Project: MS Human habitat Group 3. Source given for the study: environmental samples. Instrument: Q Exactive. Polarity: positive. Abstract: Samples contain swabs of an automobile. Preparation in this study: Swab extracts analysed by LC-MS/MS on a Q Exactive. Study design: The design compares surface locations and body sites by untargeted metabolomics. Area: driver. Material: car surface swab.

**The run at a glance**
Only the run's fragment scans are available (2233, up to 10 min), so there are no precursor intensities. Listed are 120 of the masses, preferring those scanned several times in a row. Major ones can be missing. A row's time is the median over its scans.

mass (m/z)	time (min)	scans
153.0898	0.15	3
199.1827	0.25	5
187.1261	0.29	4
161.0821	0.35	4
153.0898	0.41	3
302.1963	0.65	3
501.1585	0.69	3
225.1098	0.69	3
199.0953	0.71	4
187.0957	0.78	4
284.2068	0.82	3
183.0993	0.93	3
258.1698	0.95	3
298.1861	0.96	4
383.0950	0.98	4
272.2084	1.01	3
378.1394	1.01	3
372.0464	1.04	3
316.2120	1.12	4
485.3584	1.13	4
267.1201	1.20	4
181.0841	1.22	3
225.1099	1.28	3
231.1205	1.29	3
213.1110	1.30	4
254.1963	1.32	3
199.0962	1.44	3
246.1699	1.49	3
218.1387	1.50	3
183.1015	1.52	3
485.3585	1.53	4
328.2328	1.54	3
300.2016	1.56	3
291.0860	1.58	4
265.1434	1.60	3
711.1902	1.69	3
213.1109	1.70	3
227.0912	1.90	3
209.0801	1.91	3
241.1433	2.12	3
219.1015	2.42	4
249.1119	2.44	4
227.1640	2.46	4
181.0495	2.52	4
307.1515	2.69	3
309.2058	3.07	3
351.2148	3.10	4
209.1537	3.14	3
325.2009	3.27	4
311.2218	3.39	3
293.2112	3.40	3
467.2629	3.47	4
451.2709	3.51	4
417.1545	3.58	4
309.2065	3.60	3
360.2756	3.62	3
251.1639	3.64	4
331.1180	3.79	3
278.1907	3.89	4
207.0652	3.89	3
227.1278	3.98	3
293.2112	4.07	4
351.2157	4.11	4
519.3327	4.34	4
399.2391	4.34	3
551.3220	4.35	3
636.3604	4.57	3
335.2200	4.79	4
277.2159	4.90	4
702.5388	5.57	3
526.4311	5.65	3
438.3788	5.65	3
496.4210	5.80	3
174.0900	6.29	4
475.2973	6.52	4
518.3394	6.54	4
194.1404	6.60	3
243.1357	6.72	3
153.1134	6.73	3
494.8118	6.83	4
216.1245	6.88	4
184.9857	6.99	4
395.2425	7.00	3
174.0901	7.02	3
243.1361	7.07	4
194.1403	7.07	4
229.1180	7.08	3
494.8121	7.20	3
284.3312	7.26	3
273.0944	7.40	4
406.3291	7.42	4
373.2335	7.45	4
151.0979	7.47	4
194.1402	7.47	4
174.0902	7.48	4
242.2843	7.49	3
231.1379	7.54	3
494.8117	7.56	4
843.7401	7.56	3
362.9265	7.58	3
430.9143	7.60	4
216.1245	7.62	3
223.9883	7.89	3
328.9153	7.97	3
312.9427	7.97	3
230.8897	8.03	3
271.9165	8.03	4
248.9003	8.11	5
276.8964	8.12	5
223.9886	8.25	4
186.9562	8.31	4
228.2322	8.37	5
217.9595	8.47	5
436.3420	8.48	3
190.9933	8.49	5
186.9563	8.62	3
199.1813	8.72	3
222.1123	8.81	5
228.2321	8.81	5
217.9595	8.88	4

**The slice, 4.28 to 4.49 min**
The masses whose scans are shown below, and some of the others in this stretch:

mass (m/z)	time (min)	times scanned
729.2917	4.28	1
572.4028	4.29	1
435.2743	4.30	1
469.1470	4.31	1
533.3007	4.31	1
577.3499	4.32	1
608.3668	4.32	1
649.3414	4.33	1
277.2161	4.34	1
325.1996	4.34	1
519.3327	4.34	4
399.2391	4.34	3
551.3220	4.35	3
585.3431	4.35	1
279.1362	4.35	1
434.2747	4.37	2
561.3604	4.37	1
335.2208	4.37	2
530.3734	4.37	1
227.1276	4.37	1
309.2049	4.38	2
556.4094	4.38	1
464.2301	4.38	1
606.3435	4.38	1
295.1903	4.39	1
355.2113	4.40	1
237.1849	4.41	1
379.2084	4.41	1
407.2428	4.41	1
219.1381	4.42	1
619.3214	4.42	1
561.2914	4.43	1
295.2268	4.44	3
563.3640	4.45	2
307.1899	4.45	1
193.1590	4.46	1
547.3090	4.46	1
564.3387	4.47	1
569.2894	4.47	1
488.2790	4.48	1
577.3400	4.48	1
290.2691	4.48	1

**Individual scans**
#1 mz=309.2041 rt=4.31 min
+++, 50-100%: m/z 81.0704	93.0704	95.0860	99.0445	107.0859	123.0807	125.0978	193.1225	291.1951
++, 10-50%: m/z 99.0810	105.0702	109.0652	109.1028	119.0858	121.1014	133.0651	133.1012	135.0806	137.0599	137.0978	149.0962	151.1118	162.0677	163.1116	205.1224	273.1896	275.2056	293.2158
Precursor loses H2O to 291.1951. Small ions: 107.0859 C8H11+, 99.0445 C5H7O2+, 95.0860 C7H11+, 93.0704 C7H9+, 81.0704 C6H9+.

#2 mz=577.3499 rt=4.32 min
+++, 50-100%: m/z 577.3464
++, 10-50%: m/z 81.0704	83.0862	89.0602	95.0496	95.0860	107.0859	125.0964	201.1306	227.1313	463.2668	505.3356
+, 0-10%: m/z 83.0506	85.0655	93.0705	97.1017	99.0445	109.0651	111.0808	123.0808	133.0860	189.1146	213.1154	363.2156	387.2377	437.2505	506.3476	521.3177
Small ions: 107.0859 C8H11+, 95.0860 C7H11+, 95.0496 C6H7O+, 89.0602 C4H9O2+, 81.0704 C6H9+. Often a marker: 89.0602 (polyethylene glycol unit); isomers are possible.

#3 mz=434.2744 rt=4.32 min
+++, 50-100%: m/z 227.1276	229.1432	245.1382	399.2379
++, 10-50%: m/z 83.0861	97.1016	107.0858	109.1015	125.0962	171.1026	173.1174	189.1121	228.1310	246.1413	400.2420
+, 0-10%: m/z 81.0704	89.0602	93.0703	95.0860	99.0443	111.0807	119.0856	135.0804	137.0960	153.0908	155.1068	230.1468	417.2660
Precursor loses H2O + NH3 to 399.2379. Ion C21H40NO8+, likely [M+NH4]+ of C21H36O8; structure open. Estimated probability 0.99.

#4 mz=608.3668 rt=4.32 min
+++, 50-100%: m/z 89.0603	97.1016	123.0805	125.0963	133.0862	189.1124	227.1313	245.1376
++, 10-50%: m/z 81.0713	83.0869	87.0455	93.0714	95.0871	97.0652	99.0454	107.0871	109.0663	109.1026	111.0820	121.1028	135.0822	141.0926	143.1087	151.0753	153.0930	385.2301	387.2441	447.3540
Small ions: 133.0862 C6H13O3+, 97.1016 C7H13+, 97.0652 C6H9O+, 89.0603 C4H9O2+. Often a marker: 133.0862 (polyethylene glycol unit), 89.0603 (polyethylene glycol unit); isomers are possible.

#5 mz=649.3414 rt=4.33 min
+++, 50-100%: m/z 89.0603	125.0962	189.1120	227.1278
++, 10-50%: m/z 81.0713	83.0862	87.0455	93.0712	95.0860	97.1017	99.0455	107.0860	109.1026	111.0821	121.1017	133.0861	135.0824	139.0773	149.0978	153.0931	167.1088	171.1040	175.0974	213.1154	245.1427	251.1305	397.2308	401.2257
Small ions: 133.0861 C6H13O3+, 107.0860 C8H11+, 97.1017 C7H13+, 89.0603 C4H9O2+, 83.0862 C6H11+. Often a marker: 133.0861 (polyethylene glycol unit), 89.0603 (polyethylene glycol unit); isomers are possible.

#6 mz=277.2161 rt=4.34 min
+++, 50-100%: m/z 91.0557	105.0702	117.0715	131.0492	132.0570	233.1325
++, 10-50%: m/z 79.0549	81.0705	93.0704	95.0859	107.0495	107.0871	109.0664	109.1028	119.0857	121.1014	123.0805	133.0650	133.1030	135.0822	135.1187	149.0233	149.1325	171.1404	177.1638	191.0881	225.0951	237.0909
Small ions: 107.0495 C7H7O+, 105.0702 C8H9+, 95.0859 C7H11+, 93.0704 C7H9+, 81.0705 C6H9+.

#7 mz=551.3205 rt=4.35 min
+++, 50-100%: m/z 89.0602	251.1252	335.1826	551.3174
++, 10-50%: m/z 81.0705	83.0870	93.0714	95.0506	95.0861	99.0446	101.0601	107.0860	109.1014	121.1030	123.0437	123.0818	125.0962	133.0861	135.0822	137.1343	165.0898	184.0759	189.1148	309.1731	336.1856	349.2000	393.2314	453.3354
Small ions: 133.0861 C6H13O3+, 107.0860 C8H11+, 95.0861 C7H11+, 89.0602 C4H9O2+, 81.0705 C6H9+. Often a marker: 133.0861 (polyethylene glycol unit), 89.0602 (polyethylene glycol unit); isomers are possible.

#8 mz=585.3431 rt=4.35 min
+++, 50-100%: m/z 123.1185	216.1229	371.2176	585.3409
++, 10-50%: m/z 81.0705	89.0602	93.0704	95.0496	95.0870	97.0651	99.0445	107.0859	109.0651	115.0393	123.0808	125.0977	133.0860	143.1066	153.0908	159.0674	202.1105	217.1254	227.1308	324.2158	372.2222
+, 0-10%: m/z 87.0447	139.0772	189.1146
Small ions: 133.0860 C6H13O3+, 107.0859 C8H11+, 99.0445 C5H7O2+, 89.0602 C4H9O2+, 81.0705 C6H9+. Often a marker: 133.0860 (polyethylene glycol unit), 89.0602 (polyethylene glycol unit); isomers are possible.

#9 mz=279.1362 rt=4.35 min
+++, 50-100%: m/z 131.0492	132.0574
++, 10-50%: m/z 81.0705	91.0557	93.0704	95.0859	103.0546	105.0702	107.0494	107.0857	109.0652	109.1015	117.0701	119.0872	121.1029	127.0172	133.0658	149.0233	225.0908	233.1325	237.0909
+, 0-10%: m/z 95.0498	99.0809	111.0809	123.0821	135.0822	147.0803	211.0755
Precursor loses C3H6 to 237.0909. Small ions: 117.0701 C9H9+, 107.0494 C7H7O+, 105.0702 C8H9+, 95.0859 C7H11+, 81.0705 C6H9+. Candidate ion formulas, none certain: C11H23N2O4S+ 0.12.

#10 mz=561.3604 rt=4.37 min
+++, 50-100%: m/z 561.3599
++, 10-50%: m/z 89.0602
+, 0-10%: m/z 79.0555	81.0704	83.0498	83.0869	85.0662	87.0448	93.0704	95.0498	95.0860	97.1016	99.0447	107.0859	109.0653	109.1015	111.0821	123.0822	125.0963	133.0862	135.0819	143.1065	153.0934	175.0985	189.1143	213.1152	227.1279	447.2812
Tentative composition C27H54NaO10+. Another ion of the same compound would help confirm this.

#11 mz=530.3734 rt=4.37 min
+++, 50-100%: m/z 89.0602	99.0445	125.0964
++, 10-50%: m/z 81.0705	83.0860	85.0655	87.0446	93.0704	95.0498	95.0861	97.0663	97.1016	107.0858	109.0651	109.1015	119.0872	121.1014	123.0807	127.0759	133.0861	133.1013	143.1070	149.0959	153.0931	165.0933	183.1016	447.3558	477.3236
Small ions: 133.0861 C6H13O3+, 107.0858 C8H11+, 99.0445 C5H7O2+, 93.0704 C7H9+, 89.0602 C4H9O2+. Often a marker: 133.0861 (polyethylene glycol unit), 89.0602 (polyethylene glycol unit); isomers are possible.

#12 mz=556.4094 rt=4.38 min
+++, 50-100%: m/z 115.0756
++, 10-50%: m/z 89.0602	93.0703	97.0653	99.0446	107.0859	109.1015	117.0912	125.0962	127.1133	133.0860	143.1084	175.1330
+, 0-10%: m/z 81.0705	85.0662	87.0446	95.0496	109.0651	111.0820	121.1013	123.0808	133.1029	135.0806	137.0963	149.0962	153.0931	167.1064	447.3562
Small ions: 117.0912 C6H13O2+, 115.0756 C6H11O2+, 107.0859 C8H11+, 97.0653 C6H9O+, 89.0602 C4H9O2+. Often a marker: 89.0602 (polyethylene glycol unit); isomers are possible.

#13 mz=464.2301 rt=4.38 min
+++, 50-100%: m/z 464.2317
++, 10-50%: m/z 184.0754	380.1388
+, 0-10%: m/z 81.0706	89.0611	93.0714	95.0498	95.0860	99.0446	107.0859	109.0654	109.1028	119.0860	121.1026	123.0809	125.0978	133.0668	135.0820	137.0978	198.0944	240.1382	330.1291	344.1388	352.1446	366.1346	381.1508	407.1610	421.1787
Small ions: 109.0654 C7H9O+, 107.0859 C8H11+, 99.0446 C5H7O2+, 95.0860 C7H11+, 81.0706 C6H9+. Candidate ion formulas, none certain: C21H38NO8S+ 0.11.

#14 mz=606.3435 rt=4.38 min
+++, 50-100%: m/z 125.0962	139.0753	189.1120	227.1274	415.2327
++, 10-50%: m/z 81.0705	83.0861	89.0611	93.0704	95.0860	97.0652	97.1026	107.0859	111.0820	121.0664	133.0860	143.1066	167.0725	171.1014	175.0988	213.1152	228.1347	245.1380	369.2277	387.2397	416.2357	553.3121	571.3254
Small ions: 133.0860 C6H13O3+, 107.0859 C8H11+, 97.0652 C6H9O+, 95.0860 C7H11+, 93.0704 C7H9+. Often a marker: 133.0860 (polyethylene glycol unit); isomers are possible.

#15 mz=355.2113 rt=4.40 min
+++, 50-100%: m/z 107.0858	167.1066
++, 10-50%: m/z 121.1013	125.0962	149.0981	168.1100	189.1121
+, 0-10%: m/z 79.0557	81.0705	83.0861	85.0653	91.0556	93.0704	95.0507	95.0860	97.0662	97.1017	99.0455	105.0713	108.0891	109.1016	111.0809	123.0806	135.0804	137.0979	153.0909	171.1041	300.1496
Ion C19H31O6+, likely [M+H]+ of C19H30O6; structure open. Estimated probability 0.87.

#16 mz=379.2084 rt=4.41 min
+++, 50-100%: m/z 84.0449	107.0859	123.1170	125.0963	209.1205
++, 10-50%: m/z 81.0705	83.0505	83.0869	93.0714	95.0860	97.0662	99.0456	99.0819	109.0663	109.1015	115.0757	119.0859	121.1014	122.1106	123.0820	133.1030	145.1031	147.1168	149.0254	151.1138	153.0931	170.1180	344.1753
Small ions: 123.1170 C9H15+, 107.0859 C8H11+, 95.0860 C7H11+, 84.0449 C4H6NO+, 81.0705 C6H9+. Often a marker: 84.0449 (glutamate or glutamine fragment); isomers are possible. Candidate ion formulas, none certain: C17H35N2O3S2+ 0.12.

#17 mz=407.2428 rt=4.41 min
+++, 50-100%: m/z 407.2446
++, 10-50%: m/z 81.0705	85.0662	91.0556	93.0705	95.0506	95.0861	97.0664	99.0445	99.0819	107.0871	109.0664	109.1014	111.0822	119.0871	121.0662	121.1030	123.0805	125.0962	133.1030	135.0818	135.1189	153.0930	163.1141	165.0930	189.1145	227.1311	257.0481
The ion is C23H35O6+. This scan alone may not settle the call.

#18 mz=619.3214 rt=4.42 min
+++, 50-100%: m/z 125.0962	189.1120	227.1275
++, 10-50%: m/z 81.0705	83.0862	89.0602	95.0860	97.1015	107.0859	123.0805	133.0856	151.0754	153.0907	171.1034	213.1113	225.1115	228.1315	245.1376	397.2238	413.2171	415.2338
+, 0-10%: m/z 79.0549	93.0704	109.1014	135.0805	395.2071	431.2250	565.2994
Small ions: 107.0859 C8H11+, 97.1015 C7H13+, 95.0860 C7H11+, 89.0602 C4H9O2+, 83.0862 C6H11+. Often a marker: 89.0602 (polyethylene glycol unit); isomers are possible. Candidate ion formulas, none certain: C32H47N2O10+ 0.18.

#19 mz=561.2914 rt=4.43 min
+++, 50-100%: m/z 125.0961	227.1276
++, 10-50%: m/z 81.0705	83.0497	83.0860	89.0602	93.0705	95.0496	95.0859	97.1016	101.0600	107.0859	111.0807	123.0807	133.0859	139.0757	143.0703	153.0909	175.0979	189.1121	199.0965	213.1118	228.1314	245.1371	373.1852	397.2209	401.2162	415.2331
Precursor loses C6H10O4 to 415.2331. Peaks explained: 227.1276 C12H19O4+, 213.1118 C11H17O4+, 189.1121 C9H17O4+, 97.1016 C7H13+, 89.0602 C4H9O2+, 83.0860 C6H11+. Tentative composition C27H45O12+.

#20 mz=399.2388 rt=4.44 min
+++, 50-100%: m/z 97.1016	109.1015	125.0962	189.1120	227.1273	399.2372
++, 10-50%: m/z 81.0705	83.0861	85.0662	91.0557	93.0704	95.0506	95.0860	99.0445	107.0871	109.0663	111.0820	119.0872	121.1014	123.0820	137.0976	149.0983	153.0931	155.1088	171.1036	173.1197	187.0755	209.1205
Comes out with scan 3, and together they fit one molecule, C21H36O8, as [M+NH4]+ there and [M+H-H2O]+ here. That would make the ion C21H35O7+.

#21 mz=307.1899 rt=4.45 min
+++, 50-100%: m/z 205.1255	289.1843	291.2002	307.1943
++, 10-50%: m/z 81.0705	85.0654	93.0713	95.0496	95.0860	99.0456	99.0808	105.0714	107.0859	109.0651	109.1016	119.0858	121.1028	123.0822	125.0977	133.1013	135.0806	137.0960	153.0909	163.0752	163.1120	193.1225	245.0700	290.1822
Small ions: 109.0651 C7H9O+, 107.0859 C8H11+, 99.0808 C6H11O+, 95.0860 C7H11+, 81.0705 C6H9+.

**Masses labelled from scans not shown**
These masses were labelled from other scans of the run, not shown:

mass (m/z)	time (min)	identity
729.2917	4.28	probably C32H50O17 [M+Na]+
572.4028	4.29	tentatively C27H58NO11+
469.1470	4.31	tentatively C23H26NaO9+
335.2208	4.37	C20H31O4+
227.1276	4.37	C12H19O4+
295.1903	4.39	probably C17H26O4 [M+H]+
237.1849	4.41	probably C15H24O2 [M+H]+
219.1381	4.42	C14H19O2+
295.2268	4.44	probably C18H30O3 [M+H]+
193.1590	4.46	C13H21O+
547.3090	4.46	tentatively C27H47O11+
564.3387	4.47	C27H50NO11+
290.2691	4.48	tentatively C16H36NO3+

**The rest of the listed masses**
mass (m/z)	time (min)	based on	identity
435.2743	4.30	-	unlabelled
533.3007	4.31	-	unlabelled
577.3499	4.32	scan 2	unlabelled
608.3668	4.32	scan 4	unlabelled
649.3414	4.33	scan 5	unlabelled
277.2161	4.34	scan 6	unlabelled
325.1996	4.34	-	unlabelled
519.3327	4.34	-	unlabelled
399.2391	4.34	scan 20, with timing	probably [M+H-H2O]+ of the molecule that gives 434.2747 (C21H36O8)
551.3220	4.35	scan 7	unlabelled
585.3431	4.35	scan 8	unlabelled
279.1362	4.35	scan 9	unlabelled
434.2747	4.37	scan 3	probably C21H36O8 [M+NH4]+
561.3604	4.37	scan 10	tentatively C27H54NaO10+
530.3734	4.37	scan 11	unlabelled
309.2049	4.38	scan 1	unlabelled
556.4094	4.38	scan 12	unlabelled
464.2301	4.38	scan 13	unlabelled
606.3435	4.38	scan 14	unlabelled
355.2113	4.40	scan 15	probably C19H30O6 [M+H]+
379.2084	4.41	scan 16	unlabelled
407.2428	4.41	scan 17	probably C23H35O6+
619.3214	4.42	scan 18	unlabelled
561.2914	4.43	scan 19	tentatively C27H45O12+
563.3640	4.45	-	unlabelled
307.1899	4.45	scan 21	unlabelled
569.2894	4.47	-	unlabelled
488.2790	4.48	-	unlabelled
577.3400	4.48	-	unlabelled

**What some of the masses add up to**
- At 4.37 min, 2 masses probably come from one molecule, C21H36O8: 434.2747 [M+NH4]+ and 399.2391 [M+H-H2O]+.